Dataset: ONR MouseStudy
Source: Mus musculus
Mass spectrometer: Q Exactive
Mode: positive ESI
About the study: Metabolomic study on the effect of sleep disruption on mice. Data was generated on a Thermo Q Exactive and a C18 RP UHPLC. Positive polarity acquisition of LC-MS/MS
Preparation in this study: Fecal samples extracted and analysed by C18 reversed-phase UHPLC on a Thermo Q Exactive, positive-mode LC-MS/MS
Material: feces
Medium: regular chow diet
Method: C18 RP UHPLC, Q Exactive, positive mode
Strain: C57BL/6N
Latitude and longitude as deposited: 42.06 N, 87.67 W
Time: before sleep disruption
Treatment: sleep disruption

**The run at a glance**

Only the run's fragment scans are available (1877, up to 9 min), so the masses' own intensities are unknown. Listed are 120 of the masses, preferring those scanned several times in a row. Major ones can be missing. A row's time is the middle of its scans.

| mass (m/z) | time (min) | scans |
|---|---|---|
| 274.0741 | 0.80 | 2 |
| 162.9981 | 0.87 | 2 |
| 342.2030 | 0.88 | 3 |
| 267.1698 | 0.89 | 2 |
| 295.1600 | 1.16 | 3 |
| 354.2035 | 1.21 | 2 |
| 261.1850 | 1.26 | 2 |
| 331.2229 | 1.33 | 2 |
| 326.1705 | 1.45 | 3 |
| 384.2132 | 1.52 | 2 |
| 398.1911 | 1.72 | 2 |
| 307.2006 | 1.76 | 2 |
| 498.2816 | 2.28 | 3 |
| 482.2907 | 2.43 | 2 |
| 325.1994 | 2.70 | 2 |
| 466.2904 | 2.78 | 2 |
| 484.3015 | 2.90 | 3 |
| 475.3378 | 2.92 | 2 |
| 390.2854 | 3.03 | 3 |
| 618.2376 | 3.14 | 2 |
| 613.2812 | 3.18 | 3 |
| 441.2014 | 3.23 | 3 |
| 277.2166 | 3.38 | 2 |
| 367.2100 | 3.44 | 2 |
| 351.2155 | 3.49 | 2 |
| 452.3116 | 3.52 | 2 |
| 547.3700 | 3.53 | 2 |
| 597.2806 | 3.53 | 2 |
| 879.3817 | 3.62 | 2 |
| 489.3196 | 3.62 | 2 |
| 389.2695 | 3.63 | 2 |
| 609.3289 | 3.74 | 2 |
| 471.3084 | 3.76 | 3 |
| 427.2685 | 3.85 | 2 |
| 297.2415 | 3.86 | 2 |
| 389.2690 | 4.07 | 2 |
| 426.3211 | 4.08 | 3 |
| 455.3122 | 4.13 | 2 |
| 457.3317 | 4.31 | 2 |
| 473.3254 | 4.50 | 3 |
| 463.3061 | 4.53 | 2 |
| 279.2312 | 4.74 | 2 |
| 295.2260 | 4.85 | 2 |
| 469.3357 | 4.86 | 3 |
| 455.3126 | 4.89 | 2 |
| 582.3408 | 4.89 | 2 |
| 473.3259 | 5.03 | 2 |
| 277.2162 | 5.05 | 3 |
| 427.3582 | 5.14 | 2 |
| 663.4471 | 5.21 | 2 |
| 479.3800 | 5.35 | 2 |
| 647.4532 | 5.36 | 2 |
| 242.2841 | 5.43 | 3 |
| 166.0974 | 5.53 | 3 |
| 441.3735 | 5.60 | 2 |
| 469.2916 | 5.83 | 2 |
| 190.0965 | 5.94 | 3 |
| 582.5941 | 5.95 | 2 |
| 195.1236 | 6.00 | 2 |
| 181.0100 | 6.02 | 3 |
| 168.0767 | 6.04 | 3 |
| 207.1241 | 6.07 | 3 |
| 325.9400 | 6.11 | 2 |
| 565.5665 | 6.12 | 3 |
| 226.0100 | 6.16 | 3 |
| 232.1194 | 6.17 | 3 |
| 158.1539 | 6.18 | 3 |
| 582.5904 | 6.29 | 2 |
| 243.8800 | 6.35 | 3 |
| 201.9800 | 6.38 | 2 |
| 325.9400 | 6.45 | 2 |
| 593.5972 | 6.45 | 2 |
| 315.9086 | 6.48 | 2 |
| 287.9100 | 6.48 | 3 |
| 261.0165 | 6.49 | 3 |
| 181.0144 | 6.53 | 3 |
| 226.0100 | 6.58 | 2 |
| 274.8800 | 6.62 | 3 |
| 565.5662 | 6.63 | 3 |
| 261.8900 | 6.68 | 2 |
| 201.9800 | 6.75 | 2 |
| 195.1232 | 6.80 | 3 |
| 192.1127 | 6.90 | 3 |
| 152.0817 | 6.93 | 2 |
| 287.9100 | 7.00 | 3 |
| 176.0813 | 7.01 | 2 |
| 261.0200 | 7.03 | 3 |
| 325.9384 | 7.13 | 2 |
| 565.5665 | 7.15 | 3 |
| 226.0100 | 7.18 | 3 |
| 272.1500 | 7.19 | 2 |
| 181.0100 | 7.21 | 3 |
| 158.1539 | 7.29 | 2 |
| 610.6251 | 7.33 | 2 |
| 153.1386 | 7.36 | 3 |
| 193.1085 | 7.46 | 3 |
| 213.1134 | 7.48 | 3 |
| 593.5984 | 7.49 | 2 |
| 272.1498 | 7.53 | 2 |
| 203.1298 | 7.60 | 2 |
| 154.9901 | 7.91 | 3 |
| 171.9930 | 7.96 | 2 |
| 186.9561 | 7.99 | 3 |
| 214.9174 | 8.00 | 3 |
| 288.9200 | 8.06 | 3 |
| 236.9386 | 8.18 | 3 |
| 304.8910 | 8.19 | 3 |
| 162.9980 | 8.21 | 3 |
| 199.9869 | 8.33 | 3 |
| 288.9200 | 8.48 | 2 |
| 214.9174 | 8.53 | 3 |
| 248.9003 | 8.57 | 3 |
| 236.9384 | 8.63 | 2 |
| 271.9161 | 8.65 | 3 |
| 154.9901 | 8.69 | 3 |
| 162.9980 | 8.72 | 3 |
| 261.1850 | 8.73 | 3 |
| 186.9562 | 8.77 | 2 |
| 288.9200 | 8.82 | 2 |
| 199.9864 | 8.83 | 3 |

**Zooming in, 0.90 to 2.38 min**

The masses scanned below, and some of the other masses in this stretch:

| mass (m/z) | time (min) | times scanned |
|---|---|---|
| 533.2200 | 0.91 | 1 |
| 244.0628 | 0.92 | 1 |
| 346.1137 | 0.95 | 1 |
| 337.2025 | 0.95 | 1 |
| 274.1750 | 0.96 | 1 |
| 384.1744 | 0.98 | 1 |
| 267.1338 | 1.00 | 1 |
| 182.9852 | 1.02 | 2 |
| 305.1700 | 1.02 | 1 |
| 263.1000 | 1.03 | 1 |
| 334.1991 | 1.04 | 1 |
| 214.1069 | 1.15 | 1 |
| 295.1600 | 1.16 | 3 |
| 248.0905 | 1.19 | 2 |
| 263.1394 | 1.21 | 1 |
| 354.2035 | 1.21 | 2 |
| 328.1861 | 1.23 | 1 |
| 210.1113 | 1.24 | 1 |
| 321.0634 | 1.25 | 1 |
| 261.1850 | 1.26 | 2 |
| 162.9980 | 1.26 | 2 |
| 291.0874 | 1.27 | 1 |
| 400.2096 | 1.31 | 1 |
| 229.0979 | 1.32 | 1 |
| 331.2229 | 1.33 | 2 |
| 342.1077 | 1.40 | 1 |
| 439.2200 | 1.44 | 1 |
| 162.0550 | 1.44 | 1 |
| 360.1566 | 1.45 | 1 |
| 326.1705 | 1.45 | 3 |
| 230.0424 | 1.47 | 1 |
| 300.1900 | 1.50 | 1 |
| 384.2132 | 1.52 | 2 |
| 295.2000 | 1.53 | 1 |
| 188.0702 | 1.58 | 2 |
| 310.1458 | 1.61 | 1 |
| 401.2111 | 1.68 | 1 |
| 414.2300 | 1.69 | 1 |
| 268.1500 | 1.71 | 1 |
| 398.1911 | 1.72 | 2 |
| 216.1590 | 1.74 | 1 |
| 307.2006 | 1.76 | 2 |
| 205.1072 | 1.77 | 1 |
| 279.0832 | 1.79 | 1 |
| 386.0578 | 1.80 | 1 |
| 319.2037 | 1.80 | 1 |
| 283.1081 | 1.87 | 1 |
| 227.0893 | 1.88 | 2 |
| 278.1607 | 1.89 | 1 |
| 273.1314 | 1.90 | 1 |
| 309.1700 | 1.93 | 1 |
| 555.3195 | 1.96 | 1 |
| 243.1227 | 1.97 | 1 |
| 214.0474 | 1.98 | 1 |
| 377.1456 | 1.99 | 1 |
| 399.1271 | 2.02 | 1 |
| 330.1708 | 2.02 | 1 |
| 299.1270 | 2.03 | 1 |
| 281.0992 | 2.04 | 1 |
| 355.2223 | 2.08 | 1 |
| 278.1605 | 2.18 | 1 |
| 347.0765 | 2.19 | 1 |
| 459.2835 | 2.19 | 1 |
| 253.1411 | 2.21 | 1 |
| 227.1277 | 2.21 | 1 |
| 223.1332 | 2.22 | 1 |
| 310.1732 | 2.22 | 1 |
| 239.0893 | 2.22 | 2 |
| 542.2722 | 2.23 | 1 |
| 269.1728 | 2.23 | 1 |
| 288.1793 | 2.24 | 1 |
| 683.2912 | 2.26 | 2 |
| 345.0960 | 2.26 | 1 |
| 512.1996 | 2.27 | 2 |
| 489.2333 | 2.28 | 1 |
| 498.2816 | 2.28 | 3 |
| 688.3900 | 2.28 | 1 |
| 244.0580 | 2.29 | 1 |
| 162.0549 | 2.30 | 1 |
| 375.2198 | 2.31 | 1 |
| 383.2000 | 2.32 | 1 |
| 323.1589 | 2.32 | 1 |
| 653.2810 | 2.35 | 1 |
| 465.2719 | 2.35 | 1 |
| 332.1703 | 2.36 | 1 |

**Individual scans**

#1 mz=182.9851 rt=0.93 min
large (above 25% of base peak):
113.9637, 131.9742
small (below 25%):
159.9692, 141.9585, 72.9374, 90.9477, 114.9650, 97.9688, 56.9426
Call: Reads as inorganic or metal-containing ion.

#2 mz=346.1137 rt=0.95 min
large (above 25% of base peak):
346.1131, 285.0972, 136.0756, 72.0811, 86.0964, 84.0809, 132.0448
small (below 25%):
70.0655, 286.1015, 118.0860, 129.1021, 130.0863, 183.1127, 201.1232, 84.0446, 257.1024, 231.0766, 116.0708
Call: By mass alone: 118.0860 C5H12NO2+, 116.0708 C5H10NO2+, 86.0964 C5H12N+, 84.0809 C5H10N+, 84.0446 C4H6NO+, 72.0811 C4H10N+, 70.0655 C4H8N+. Possible markers: 86.0964 (leucine or isoleucine immonium), 84.0809 (lysine or pipecolate immonium), 70.0655 (proline immonium).

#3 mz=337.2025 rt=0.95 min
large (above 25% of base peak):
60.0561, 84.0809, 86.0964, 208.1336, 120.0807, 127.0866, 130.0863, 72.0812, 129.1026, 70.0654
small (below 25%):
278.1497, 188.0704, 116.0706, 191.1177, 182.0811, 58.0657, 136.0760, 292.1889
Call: By mass alone: 136.0760 C8H10NO+, 129.1026 C6H13N2O+, 120.0807 C8H10N+, 116.0706 C5H10NO2+, 86.0964 C5H12N+, 84.0809 C5H10N+, 72.0812 C4H10N+, 70.0654 C4H8N+, 58.0657 C3H8N+. Possible markers: 120.0807 (phenylalanine immonium), 86.0964 (leucine or isoleucine immonium), 84.0809 (lysine or pipecolate immonium).

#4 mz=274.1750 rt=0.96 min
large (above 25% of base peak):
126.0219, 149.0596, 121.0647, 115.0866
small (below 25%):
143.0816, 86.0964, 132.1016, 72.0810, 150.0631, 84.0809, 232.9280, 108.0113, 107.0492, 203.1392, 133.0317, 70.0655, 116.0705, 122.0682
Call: Likely formula C12H23N3O4 ([M+H]+, ion C12H24N3O4+).
Peak formulas, by exact mass: 70.0655 = C4H8N+ | 72.0810 = C4H10N+ | 84.0809 = C5H10N+ | 86.0964 = C5H12N+ | 107.0492 = C7H7O+ | 115.0866 = C5H11N2O+ | 116.0705 = C5H10NO2+ | 121.0647 = C8H9O+ | 132.1016 = C6H14NO2+ | 143.0816 = C6H11N2O2+ | 149.0596 = C9H9O2+ | 203.1392 = C9H19N2O3+ loss of C3H5NO

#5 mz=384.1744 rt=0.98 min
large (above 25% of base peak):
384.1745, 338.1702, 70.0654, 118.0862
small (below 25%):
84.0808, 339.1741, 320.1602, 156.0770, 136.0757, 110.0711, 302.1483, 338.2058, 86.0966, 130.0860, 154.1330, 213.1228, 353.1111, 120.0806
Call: Tentative composition C15H27N3NaO7+. The call may need more than this one scan.
Peak formulas, by exact mass: 70.0654 = C4H8N+ | 84.0808 = C5H10N+ | 86.0966 = C5H12N+ | 110.0711 = C5H8N3+ | 118.0862 = C5H12NO2+ | 120.0806 = C8H10N+ | 130.0860 = C6H12NO2+ | 136.0757 = C8H10NO+ | 154.1330 = C8H16N3+ | 156.0770 = C6H10N3O2+ | 213.1228 = C10H17N2O3+ | 320.1602 = C14H23N3NaO4+ loss of CH2O2 + H2O | 338.1702 = C14H25N3NaO5+ loss of CH2O2 | 384.1745 = C15H27N3NaO7+ precursor

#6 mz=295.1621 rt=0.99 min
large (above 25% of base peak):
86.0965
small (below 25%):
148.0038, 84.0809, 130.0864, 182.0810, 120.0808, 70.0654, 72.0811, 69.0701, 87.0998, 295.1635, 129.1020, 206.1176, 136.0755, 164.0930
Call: Tentative composition C13H24N2NaO4+. The call may need more than this one scan.
Peak formulas, by exact mass: 69.0701 = C5H9+ | 70.0654 = C4H8N+ | 72.0811 = C4H10N+ | 84.0809 = C5H10N+ | 86.0965 = C5H12N+ | 120.0808 = C8H10N+ | 129.1020 = C6H13N2O+ | 130.0864 = C6H12NO2+ | 182.0810 = C9H12NO3+ | 295.1635 = C13H24N2NaO4+ precursor

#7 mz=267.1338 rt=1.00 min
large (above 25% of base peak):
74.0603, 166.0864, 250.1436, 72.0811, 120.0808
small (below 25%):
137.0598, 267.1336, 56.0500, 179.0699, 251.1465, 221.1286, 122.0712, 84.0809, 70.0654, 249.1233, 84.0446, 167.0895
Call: Likely H-Thr-Phe-OH, CC(O)C(N)C(=O)NC(Cc1ccccc1)C(=O)O or a close isomer (C13H18N2O4, [M+H]+). Class: Carboxylic acids and derivatives.
Peak formulas, by exact mass: 56.0500 = C3H6N+ | 70.0654 = C4H8N+ | 72.0811 = C4H10N+ | 74.0603 = C3H8NO+ | 84.0446 = C4H6NO+ | 84.0809 = C5H10N+ | 120.0808 = C8H10N+ | 137.0598 = C8H9O2+ | 166.0864 = C9H12NO2+ | 179.0699 = C10H11O3+ loss of C3H8N2O | 221.1286 = C12H17N2O2+ loss of CH2O2 | 249.1233 = C13H17N2O3+ loss of H2O | 267.1336 = C13H19N2O4+ precursor

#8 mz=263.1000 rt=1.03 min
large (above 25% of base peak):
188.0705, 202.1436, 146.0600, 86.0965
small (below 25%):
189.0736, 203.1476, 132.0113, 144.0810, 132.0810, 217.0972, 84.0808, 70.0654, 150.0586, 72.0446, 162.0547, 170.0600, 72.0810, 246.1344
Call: By mass alone: 132.0810 C9H10N+, 86.0965 C5H12N+, 84.0808 C5H10N+, 72.0810 C4H10N+, 72.0446 C3H6NO+, 70.0654 C4H8N+. Possible markers: 86.0965 (leucine or isoleucine immonium).

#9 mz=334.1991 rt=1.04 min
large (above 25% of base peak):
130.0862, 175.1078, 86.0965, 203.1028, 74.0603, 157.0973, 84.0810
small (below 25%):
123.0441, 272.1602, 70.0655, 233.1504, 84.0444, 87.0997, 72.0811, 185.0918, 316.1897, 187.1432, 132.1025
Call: [M+H]+ of C14H27N3O6; a weak lead is Thr-Thr-Leu, CC(C)CC(NC(=O)C(NC(=O)C(N)C(C)O)C(C)O)C(=O)O or something close to it. Class: Polypeptides.
Peak formulas, by exact mass: 70.0655 = C4H8N+ | 72.0811 = C4H10N+ | 74.0603 = C3H8NO+ | 84.0444 = C4H6NO+ | 84.0810 = C5H10N+ | 86.0965 = C5H12N+ | 123.0441 = C7H7O2+ | 130.0862 = C6H12NO2+ | 132.1025 = C6H14NO2+ | 157.0973 = C7H13N2O2+ | 175.1078 = C7H15N2O3+ | 185.0918 = C8H13N2O3+ | 187.1432 = C9H19N2O2+ | 203.1028 = C8H15N2O4+ | 233.1504 = C10H21N2O4+ | 272.1602 = C12H22N3O4+ loss of C2H6O2
Structure candidates for C14H27N3O6 [M+H]+, most likely first: 15% Thr-Thr-Leu, CC(C)CC(NC(=O)C(NC(=O)C(N)C(C)O)C(C)O)C(=O)O | 11% Thr-Thr-Ile, CCC(C)C(NC(=O)C(NC(=O)C(N)C(C)O)C(C)O)C(=O)O | 74% none of these

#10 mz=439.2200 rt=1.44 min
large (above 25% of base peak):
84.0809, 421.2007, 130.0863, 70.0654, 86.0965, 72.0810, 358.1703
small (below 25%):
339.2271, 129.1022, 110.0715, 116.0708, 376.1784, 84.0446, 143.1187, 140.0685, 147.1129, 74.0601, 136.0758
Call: By mass alone: 143.1187 C7H15N2O+, 116.0708 C5H10NO2+, 86.0965 C5H12N+, 84.0809 C5H10N+, 84.0446 C4H6NO+, 74.0601 C3H8NO+, 72.0810 C4H10N+, 70.0654 C4H8N+. Possible markers: 86.0965 (leucine or isoleucine immonium), 84.0809 (lysine or pipecolate immonium), 70.0654 (proline immonium).

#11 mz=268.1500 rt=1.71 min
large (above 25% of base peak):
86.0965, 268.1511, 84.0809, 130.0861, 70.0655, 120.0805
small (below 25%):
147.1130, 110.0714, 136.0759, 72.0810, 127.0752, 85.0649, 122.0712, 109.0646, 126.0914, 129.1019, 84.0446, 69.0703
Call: By mass alone: 72.0810 C4H10N+, 70.0655 C4H8N+, 69.0703 C5H9+. Possible markers: 70.0655 (proline immonium). Ranked ion formulas (unconfirmed): C9H22N3O6+ 0.28.

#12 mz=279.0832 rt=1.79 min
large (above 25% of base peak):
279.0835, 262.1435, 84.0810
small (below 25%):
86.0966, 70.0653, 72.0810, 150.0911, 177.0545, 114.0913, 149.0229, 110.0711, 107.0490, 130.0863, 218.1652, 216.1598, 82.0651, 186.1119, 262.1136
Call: By mass alone: 72.0810 C4H10N+, 70.0653 C4H8N+. Possible markers: 70.0653 (proline immonium).

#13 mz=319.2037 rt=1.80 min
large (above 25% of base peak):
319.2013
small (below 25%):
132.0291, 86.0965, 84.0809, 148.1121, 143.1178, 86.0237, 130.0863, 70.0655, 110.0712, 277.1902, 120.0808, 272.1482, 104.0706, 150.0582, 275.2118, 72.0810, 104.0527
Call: By mass alone: 120.0808 C8H10N+, 104.0706 C4H10NO2+, 86.0965 C5H12N+, 86.0237 C3H4NO2+, 84.0809 C5H10N+, 72.0810 C4H10N+, 70.0655 C4H8N+. Possible markers: 120.0808 (phenylalanine immonium), 86.0965 (leucine or isoleucine immonium), 84.0809 (lysine or pipecolate immonium).

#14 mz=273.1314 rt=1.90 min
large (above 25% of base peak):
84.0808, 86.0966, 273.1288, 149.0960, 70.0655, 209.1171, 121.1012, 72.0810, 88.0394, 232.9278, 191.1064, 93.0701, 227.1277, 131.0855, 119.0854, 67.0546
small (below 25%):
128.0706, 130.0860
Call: By mass alone: 131.0855 C10H11+, 119.0854 C9H11+, 93.0701 C7H9+, 88.0394 C3H6NO2+, 86.0966 C5H12N+, 84.0808 C5H10N+, 72.0810 C4H10N+, 70.0655 C4H8N+, 67.0546 C5H7+. Possible markers: 86.0966 (leucine or isoleucine immonium), 84.0808 (lysine or pipecolate immonium), 70.0655 (proline immonium).

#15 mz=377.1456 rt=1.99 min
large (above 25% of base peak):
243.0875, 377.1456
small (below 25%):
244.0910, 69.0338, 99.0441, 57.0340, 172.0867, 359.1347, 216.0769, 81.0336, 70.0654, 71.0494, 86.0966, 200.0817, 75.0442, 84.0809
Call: [M+H]+ of Riboflavin (C17H20N4O6); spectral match. Cc1cc2nc3c(O)nc(=O)nc-3n(CC(O)C(O)C(O)CO)c2cc1C.
Peak formulas, by exact mass: 57.0340 = C3H5O+ | 69.0338 = C4H5O+ | 71.0494 = C4H7O+ | 75.0442 = C3H7O2+ | 81.0336 = C5H5O+ | 99.0441 = C5H7O2+ | 172.0867 = C10H10N3+ | 200.0817 = C11H10N3O+ | 216.0769 = C11H10N3O2+ | 359.1347 = C17H19N4O5+ loss of H2O | 377.1456 = C17H21N4O6+ precursor

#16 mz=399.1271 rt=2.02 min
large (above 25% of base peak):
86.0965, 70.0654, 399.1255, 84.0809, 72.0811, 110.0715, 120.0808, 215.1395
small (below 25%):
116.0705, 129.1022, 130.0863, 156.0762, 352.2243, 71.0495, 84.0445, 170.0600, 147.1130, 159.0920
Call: Comes out with scan 15, and together they fit one molecule, C17H20N4O6, as [M+H]+ there and [M+Na]+ here. Likely Riboflavin, Cc1cc2nc3c(=O)[nH]c(=O)nc-3n(CC(O)C(O)C(O)CO)c2cc1C or a close isomer (C17H20N4O6, [M+Na]+). Another ion of the same compound would help confirm this.
Peak formulas, by exact mass: 70.0654 = C4H8N+ | 71.0495 = C4H7O+ | 72.0811 = C4H10N+ | 84.0445 = C4H6NO+ | 84.0809 = C5H10N+ | 86.0965 = C5H12N+ | 110.0715 = C5H8N3+ | 116.0705 = C5H10NO2+ | 120.0808 = C8H10N+ | 129.1022 = C6H13N2O+ | 130.0863 = C6H12NO2+ | 147.1130 = C6H15N2O2+ | 156.0762 = C6H10N3O2+ | 159.0920 = C10H11N2+ | 170.0600 = C11H8NO+ | 399.1255 = C17H20N4NaO6+ precursor

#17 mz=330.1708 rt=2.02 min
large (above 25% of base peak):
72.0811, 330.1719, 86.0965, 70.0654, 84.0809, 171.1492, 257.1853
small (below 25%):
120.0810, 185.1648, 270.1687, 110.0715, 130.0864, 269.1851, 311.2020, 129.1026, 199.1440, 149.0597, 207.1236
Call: By mass alone: 129.1026 C6H13N2O+, 120.0810 C8H10N+, 86.0965 C5H12N+, 84.0809 C5H10N+, 72.0811 C4H10N+, 70.0654 C4H8N+. Possible markers: 120.0810 (phenylalanine immonium), 86.0965 (leucine or isoleucine immonium), 84.0809 (lysine or pipecolate immonium).

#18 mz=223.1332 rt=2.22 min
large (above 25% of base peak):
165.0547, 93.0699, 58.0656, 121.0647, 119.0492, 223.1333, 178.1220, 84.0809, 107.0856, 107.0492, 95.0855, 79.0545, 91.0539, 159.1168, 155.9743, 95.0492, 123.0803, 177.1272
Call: Mass differences fit CH2O2 to 177.1272, CH2O2 + H2O to 159.1168. By mass alone: 159.1168 C12H15+, 107.0856 C8H11+, 95.0855 C7H11+, 93.0699 C7H9+, 91.0539 C7H7+, 84.0809 C5H10N+, 79.0545 C6H7+, 58.0656 C3H8N+. Possible markers: 91.0539 (benzyl or tropylium), 84.0809 (lysine or pipecolate immonium).

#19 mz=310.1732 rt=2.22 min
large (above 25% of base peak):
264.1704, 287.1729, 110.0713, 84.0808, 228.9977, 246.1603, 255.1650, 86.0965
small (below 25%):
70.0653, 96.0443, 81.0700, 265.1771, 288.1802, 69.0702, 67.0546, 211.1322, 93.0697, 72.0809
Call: By mass alone: 93.0697 C7H9+, 86.0965 C5H12N+, 84.0808 C5H10N+, 81.0700 C6H9+, 72.0809 C4H10N+, 70.0653 C4H8N+, 69.0702 C5H9+, 67.0546 C5H7+. Possible markers: 86.0965 (leucine or isoleucine immonium), 84.0808 (lysine or pipecolate immonium), 70.0653 (proline immonium).

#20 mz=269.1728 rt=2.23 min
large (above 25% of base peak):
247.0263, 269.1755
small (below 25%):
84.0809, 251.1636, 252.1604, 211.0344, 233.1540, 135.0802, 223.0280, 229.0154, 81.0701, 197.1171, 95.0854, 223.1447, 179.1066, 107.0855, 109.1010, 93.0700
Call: Mass differences fit H2O to 251.1636. By mass alone: 109.1010 C8H13+, 107.0855 C8H11+, 95.0854 C7H11+, 84.0809 C5H10N+. Possible markers: 84.0809 (lysine or pipecolate immonium).

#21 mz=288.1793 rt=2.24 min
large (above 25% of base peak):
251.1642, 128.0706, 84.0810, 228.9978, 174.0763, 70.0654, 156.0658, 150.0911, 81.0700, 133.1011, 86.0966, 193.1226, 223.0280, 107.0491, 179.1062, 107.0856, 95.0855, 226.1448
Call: Tentative composition C14H26NO5+. A better scan would help confirm this.
Peak formulas, by exact mass: 81.0700 = C6H9+ | 95.0855 = C7H11+ | 107.0491 = C7H7O+ | 107.0856 = C8H11+ | 133.1011 = C10H13+ | 150.0911 = C9H12NO+ | 156.0658 = C7H10NO3+ | 174.0763 = C7H12NO4+ | 179.1062 = C11H15O2+ | 193.1226 = C12H17O2+ | 226.1448 = C12H20NO3+ loss of C2H6O2

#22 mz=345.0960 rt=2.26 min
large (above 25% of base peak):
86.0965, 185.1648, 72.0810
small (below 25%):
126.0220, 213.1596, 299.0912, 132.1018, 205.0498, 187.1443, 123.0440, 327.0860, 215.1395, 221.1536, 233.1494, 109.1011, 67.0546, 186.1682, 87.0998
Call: Mass differences fit CH2O2 to 299.0912. By mass alone: 109.1011 C8H13+, 86.0965 C5H12N+, 72.0810 C4H10N+, 67.0546 C5H7+. Possible markers: 86.0965 (leucine or isoleucine immonium). Ranked ion formulas (unconfirmed): C10H21N2O9S+ 0.18.

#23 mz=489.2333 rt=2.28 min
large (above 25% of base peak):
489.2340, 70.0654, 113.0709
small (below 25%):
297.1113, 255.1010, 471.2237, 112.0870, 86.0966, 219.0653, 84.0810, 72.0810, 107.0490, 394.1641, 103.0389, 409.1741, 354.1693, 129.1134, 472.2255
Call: Likely formula C24H32N4O7 ([M+H]+, ion C24H33N4O7+). A better scan would help confirm this.
Peak formulas, by exact mass: 70.0654 = C4H8N+ | 72.0810 = C4H10N+ | 84.0810 = C5H10N+ | 86.0966 = C5H12N+ | 103.0389 = C4H7O3+ | 107.0490 = C7H7O+ | 112.0870 = C5H10N3+ | 113.0709 = C5H9N2O+ | 129.1134 = C5H13N4+ | 255.1010 = C16H15O3+ | 297.1113 = C18H17O4+ | 354.1693 = C21H24NO4+ | 394.1641 = C23H24NO5+ | 471.2237 = C24H31N4O6+ loss of H2O | 489.2340 = C24H33N4O7+ precursor

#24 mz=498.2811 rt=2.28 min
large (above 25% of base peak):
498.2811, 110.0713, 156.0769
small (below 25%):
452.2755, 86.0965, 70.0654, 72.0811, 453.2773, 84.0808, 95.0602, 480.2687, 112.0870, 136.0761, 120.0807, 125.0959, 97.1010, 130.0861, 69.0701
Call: Mass differences fit CH2O2 to 452.2755. Ranked ion formulas (unconfirmed): C24H40N3O8+ 0.67. If right, neutral C24H39N3O8, [M+H]+. Under C24H40N3O8+: assigned product ions: 480.2687 C24H38N3O7+, 452.2755 C23H38N3O6+, 156.0769 C6H10N3O2+, 136.0761 C8H10NO+, 130.0861 C6H12NO2+, 125.0959 C8H13O+, 120.0807 C8H10N+, 112.0870 C5H10N3+, 110.0713 C5H8N3+, 97.1010 C7H13+, 95.0602 C5H7N2+, 86.0965 C5H12N+, 84.0808 C5H10N+, 72.0811 C4H10N+, 70.0654 C4H8N+, 69.0701 C5H9+.

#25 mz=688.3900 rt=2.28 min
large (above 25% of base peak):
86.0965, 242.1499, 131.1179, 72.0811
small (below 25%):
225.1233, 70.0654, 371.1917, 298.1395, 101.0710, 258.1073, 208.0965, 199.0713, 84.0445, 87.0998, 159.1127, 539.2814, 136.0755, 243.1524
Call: Likely formula C30H53N7O11 ([M+H]+, ion C30H54N7O11+).
Peak formulas, by exact mass: 70.0654 = C4H8N+ | 72.0811 = C4H10N+ | 84.0445 = C4H6NO+ | 86.0965 = C5H12N+ | 101.0710 = C4H9N2O+ | 131.1179 = C6H15N2O+ | 136.0755 = C8H10NO+ | 159.1127 = C7H15N2O2+ | 199.0713 = C8H11N2O4+ | 208.0965 = C11H14NO3+ | 225.1233 = C11H17N2O3+ | 242.1499 = C11H20N3O3+ | 539.2814 = C24H39N6O8+

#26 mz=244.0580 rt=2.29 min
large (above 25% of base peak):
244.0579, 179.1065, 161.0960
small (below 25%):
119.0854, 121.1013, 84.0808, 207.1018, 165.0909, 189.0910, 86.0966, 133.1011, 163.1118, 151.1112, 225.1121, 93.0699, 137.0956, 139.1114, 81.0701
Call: The ion is C11H11NNaO4+. Another ion of the same compound would help confirm this. Some main peaks are unassigned, so the spectrum may be mixed.

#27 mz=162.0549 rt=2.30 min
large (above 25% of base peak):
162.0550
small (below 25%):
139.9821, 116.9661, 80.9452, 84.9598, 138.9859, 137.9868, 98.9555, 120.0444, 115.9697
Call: Tentative composition C9H8NO2+. May be an in-source fragment.

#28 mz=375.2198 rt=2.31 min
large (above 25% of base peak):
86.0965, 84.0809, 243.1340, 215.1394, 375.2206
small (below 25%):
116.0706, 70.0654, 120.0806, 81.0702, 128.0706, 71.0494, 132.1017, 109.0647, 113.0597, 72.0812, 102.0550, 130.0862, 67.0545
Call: By mass alone: 120.0806 C8H10N+, 116.0706 C5H10NO2+, 102.0550 C4H8NO2+, 86.0965 C5H12N+, 84.0809 C5H10N+, 81.0702 C6H9+, 72.0812 C4H10N+, 71.0494 C4H7O+, 70.0654 C4H8N+, 67.0545 C5H7+. Possible markers: 120.0806 (phenylalanine immonium), 86.0965 (leucine or isoleucine immonium), 84.0809 (lysine or pipecolate immonium).

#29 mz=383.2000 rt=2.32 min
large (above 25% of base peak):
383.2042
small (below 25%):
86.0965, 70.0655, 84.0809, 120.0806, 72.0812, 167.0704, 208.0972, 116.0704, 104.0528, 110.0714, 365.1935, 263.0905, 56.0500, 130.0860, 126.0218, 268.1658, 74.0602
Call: By mass alone: 120.0806 C8H10N+, 116.0704 C5H10NO2+, 86.0965 C5H12N+, 84.0809 C5H10N+, 74.0602 C3H8NO+, 72.0812 C4H10N+, 70.0655 C4H8N+, 56.0500 C3H6N+. Possible markers: 120.0806 (phenylalanine immonium), 86.0965 (leucine or isoleucine immonium), 84.0809 (lysine or pipecolate immonium). Ranked ion formulas (unconfirmed): C19H31N2O4S+ 0.17.

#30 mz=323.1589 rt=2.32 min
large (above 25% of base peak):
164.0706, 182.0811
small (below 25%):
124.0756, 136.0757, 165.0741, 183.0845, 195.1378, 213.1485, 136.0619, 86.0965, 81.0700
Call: Tentative composition C16H23N2O5+.
Peak formulas, by exact mass: 124.0756 = C7H10NO+ | 136.0757 = C8H10NO+ | 164.0706 = C9H10NO2+ | 182.0811 = C9H12NO3+ | 195.1378 = C12H19O2+ | 213.1485 = C12H21O3+

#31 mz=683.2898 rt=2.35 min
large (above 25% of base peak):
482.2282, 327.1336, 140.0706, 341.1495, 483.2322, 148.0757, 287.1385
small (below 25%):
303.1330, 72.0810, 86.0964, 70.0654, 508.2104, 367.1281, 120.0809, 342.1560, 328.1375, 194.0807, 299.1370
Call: By mass alone: 120.0809 C8H10N+, 86.0964 C5H12N+, 72.0810 C4H10N+, 70.0654 C4H8N+. Possible markers: 86.0964 (leucine or isoleucine immonium), 70.0654 (proline immonium).

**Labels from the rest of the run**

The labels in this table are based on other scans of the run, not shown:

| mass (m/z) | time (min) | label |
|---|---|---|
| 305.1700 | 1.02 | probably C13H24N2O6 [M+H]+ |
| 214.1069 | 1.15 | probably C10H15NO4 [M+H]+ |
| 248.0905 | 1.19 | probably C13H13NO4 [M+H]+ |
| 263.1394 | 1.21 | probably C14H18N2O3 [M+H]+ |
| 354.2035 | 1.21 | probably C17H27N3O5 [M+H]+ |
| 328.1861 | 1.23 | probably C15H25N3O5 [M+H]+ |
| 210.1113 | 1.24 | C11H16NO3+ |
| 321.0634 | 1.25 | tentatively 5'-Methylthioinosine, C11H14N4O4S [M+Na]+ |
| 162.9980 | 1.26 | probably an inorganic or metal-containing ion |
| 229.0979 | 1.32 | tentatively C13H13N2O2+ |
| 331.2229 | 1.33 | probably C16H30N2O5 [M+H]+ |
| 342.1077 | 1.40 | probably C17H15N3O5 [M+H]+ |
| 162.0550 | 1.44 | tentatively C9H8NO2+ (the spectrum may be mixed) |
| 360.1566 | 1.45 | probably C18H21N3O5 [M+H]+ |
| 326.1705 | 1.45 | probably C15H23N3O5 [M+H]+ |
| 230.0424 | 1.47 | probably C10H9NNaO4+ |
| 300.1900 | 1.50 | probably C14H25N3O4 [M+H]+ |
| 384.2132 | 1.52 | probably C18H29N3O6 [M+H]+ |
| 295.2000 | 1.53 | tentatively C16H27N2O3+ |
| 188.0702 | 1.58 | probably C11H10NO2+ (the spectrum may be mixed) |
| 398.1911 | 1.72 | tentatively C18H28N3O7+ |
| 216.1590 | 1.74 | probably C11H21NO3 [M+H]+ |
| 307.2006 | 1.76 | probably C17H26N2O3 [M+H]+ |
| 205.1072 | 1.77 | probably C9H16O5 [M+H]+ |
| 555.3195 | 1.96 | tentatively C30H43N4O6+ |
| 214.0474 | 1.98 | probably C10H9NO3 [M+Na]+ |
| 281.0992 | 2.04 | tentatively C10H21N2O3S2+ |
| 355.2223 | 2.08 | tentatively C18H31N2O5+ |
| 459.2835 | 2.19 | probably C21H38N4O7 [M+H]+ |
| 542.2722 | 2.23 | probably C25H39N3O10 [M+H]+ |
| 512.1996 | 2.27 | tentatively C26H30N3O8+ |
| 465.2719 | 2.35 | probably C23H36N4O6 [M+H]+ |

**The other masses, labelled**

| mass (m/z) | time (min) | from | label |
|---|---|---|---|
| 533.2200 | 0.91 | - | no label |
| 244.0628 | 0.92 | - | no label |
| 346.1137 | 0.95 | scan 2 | no label |
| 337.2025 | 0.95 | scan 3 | no label |
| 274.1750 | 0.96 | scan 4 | probably C12H23N3O4 [M+H]+ |
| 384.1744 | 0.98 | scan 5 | tentatively C15H27N3NaO7+ |
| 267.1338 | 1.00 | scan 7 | likely H-Thr-Phe-OH or an isomer, C13H18N2O4 [M+H]+ |
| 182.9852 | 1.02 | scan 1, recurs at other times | probably an inorganic or metal-containing ion (perhaps background, or a peak's tail) |
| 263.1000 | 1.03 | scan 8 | no label |
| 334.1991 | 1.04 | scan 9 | tentatively Thr-Thr-Leu or an isomer, C14H27N3O6 [M+H]+ |
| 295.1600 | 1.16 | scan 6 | tentatively C13H24N2NaO4+ |
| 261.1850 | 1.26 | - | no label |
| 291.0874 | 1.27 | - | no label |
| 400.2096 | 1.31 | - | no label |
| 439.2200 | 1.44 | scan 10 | no label |
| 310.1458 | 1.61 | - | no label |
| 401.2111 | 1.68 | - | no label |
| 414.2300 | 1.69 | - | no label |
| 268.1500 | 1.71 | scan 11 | no label |
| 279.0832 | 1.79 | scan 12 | no label |
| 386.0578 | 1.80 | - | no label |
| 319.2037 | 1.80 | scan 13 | no label |
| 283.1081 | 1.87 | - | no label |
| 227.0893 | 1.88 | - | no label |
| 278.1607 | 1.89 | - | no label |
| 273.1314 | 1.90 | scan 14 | no label |
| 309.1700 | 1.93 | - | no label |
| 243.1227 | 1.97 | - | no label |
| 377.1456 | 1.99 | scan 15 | putatively Riboflavin, C17H20N4O6 [M+H]+ |
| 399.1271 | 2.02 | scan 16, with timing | probably [M+Na]+ of the molecule that gives 377.1456 (putatively Riboflavin) |
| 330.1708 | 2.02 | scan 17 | no label |
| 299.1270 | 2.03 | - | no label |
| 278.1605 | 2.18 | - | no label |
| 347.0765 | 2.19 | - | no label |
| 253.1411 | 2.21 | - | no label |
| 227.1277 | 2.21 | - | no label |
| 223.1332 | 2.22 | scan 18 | no label |
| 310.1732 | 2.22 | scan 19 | no label |
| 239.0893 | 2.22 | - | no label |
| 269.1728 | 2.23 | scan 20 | no label |
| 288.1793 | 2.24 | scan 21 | tentatively C14H26NO5+ |
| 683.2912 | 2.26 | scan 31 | no label |
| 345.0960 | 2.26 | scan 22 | no label |
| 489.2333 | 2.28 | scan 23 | probably C24H32N4O7 [M+H]+ |
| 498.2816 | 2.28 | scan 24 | no label |
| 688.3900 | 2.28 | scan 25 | probably C30H53N7O11 [M+H]+ |
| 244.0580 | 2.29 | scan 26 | probably C11H11NNaO4+ (the spectrum may be mixed) |
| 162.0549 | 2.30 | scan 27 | tentatively C9H8NO2+ |
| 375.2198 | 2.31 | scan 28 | no label |
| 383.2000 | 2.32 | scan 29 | no label |
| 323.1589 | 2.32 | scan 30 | tentatively C16H23N2O5+ |
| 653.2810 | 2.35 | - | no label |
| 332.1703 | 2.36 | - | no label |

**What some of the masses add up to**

- At 1.99 min, 2 masses probably come from one molecule, putatively Riboflavin (C17H20N4O6): 377.1456 [M+H]+ and 399.1271 [M+Na]+.